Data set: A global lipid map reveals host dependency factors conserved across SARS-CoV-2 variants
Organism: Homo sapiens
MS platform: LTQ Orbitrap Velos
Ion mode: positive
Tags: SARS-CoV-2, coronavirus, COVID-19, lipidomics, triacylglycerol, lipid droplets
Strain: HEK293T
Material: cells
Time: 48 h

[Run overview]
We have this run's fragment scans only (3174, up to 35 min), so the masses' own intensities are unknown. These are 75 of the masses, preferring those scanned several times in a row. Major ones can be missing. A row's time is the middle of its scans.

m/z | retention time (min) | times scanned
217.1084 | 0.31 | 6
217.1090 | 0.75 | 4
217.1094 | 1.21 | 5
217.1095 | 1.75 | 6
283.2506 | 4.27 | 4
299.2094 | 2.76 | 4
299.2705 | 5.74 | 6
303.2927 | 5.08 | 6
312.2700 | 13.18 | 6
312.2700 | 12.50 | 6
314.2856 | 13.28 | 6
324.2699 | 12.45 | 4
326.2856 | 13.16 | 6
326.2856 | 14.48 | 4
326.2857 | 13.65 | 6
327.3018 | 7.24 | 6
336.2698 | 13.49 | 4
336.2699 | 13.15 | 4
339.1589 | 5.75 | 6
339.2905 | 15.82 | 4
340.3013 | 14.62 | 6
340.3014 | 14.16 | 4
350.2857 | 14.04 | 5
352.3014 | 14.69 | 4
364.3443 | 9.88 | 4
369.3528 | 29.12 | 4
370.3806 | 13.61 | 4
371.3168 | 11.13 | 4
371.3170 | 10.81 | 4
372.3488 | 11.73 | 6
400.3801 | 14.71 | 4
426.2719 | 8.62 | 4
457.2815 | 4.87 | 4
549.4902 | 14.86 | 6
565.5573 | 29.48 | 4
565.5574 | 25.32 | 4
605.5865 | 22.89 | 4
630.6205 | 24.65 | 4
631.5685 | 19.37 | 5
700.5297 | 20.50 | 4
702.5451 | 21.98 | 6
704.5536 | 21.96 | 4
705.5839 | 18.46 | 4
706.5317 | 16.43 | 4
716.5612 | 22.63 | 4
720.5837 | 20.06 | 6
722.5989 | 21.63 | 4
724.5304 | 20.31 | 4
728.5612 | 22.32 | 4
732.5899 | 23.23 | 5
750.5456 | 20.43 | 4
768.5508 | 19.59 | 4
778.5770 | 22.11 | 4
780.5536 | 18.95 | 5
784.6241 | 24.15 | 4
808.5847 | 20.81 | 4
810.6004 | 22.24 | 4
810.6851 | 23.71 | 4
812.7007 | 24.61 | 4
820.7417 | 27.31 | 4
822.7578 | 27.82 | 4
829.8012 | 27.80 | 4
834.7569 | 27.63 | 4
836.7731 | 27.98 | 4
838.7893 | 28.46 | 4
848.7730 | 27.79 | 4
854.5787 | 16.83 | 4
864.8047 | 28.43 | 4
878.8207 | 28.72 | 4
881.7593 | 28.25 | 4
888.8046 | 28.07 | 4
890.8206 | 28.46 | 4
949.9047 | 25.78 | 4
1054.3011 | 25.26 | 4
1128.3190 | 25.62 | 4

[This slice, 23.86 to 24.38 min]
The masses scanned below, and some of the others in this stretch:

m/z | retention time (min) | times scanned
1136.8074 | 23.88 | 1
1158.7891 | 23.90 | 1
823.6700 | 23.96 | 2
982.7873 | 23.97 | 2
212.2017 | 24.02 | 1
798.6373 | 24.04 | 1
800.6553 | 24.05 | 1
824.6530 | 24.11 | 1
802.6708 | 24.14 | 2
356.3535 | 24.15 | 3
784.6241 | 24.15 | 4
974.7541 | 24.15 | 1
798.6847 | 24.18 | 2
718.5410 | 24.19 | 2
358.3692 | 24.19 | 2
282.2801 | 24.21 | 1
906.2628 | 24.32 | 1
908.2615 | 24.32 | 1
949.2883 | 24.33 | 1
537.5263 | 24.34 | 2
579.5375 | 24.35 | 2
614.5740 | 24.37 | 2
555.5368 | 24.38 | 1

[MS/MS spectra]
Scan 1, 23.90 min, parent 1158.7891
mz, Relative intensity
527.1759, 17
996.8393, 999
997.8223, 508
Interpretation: Tentative composition C60H113NNaO18+. Another ion of the same compound would help confirm this.

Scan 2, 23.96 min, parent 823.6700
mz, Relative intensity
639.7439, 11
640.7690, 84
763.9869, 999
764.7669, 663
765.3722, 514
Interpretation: Composition C46H93N2NaO6P+; not identified further. A better scan would help confirm this. Some main peaks are unassigned, so the spectrum may be mixed.

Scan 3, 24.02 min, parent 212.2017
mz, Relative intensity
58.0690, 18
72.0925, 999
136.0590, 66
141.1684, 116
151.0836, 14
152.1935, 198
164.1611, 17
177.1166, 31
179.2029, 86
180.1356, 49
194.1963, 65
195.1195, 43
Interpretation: Composition C13H26NO+; not identified further. A better scan would help confirm this.

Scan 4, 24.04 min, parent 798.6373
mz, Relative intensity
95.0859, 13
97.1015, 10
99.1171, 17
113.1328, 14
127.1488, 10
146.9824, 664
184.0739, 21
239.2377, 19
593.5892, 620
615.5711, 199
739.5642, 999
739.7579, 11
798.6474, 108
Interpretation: Probably PC O-36:0, C44H90NO7P, as [M+Na]+.
Annotated peaks: 146.9824 = C2H5NaO4P+; 593.5892 = C39H77O3+; 615.5711 = C39H76NaO3+ (loss of C5H14NO4P); 739.5642 = C41H81NaO7P+ (loss of C3H9N); 798.6474 = C44H90NNaO7P+ precursor

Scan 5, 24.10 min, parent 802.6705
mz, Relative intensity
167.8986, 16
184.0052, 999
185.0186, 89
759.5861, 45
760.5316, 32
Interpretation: Tentative composition C46H93NO7P+. A better scan would help confirm this.

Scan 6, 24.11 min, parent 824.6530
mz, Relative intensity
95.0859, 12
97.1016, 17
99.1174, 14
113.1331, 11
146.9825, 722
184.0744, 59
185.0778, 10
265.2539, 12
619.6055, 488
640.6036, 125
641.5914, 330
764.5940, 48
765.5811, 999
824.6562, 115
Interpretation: Tentative composition C46H92NNaO7P+. Class: Glycerophospholipids.
Annotated peaks: 146.9825 = C2H5NaO4P+; 619.6055 = C41H79O3+; 641.5914 = C43H77O3+; 764.5940 = C43H84NNaO6P+ (loss of C3H8O); 765.5811 = C43H83NaO7P+ (loss of C3H9N); 824.6562 = C46H92NNaO7P+ precursor

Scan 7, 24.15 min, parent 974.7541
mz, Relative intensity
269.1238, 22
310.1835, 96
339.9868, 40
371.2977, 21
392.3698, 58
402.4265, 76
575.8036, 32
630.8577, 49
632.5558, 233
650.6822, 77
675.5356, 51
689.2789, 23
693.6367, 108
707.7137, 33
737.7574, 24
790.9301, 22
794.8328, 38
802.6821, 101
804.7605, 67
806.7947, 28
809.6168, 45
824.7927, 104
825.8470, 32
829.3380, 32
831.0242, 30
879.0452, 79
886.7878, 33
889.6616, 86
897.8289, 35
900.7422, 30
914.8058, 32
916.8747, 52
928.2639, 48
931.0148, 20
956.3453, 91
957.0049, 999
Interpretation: Tentative composition C54H104NO13+. A better scan would help confirm this. Some main peaks are unassigned, so the spectrum may be mixed.

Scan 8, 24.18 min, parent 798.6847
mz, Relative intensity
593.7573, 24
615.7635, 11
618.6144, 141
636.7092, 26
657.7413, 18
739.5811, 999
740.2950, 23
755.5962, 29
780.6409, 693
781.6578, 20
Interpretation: Tentative composition C47H92NO8+. A better scan would help confirm this.

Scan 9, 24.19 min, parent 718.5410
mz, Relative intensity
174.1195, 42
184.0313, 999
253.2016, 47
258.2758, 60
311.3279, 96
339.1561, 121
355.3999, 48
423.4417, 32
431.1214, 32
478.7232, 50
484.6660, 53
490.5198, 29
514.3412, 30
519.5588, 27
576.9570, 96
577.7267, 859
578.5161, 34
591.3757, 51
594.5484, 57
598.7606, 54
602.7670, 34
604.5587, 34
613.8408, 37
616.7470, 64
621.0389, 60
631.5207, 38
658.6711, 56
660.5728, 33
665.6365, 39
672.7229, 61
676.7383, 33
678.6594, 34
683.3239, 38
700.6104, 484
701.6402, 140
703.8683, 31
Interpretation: Tentative composition C39H77NO8P+.

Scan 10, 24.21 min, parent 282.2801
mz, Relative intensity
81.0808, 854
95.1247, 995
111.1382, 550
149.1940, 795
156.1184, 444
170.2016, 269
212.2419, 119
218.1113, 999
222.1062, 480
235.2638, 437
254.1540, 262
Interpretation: Tentative composition C18H36NO+. Some main peaks are unassigned, so the spectrum may be mixed.

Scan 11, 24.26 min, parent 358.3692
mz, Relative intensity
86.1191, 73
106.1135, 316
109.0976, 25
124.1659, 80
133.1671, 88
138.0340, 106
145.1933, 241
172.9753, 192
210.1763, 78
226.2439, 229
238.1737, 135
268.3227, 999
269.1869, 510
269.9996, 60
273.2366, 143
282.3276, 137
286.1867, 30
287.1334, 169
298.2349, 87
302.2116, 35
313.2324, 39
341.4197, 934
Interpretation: Tentative composition C22H48NO2+.

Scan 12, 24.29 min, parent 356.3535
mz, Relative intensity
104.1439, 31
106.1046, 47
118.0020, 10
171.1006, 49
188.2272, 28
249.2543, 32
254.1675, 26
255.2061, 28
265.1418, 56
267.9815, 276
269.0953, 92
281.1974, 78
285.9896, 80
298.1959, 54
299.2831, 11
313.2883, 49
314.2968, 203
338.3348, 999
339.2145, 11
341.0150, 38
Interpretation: Tentative composition C22H46NO2+. Some main peaks are unassigned, so the spectrum may be mixed.

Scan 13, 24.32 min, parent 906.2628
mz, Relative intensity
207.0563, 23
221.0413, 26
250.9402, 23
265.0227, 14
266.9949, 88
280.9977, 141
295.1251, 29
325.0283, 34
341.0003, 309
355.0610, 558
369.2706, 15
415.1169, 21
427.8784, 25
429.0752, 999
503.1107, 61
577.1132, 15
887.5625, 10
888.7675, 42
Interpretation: Likely siloxane background ion. A better scan would help confirm this.

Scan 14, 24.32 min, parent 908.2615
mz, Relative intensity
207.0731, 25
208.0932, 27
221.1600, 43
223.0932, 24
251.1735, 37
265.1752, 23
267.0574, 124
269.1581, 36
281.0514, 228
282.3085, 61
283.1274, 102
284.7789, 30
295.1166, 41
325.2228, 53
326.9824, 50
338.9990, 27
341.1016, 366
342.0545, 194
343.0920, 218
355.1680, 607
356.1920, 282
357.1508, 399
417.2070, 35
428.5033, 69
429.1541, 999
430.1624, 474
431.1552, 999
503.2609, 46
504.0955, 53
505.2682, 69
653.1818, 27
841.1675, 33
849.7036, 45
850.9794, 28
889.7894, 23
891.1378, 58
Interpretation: Likely siloxane background ion. A better scan would help confirm this.

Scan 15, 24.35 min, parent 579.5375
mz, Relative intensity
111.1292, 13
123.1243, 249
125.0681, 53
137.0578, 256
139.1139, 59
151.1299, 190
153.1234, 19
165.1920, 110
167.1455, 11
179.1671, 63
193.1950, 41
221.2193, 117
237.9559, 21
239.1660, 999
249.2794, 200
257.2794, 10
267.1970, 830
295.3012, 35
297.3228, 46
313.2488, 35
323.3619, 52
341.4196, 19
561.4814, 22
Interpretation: Tentative composition C37H71O4+.
Annotated peaks: 193.1950 = C14H25+; 239.1660 = C14H23O3+; 267.1970 = C16H27O3+

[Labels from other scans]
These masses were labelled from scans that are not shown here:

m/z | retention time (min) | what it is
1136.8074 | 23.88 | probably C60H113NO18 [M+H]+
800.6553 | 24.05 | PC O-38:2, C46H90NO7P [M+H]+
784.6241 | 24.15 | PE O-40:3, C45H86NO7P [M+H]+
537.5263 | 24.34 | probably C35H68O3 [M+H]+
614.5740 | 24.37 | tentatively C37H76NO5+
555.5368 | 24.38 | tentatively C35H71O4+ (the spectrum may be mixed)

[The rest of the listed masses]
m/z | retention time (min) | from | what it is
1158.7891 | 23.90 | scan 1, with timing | probably [M+Na]+ of the molecule that gives 1136.8074 (C60H113NO18)
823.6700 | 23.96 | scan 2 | probably C46H93N2NaO6P+ (the spectrum may be mixed)
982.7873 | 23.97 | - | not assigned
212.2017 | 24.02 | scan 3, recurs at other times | probably C13H26NO+ (perhaps background, or a peak's tail)
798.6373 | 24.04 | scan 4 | likely PC O-36:0, C44H90NO7P [M+Na]+
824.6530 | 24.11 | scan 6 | tentatively C46H92NNaO7P+
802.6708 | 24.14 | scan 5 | tentatively C46H93NO7P+
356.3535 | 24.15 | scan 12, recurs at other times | tentatively C22H46NO2+ (the spectrum may be mixed) (perhaps background, or a peak's tail)
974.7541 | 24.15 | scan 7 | tentatively C54H104NO13+ (the spectrum may be mixed)
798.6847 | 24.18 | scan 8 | tentatively C47H92NO8+
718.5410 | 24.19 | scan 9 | tentatively C39H77NO8P+
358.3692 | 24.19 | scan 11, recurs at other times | tentatively C22H48NO2+ (perhaps background, or a peak's tail)
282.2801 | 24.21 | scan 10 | tentatively C18H36NO+ (the spectrum may be mixed)
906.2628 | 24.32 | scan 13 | probably a siloxane background ion
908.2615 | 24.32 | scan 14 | probably a siloxane background ion
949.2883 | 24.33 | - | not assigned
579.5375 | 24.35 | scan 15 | tentatively C37H71O4+

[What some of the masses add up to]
- At 23.88 min, 2 masses probably come from one molecule, C60H113NO18: 1136.8074 [M+H]+ and 1158.7891 [M+Na]+.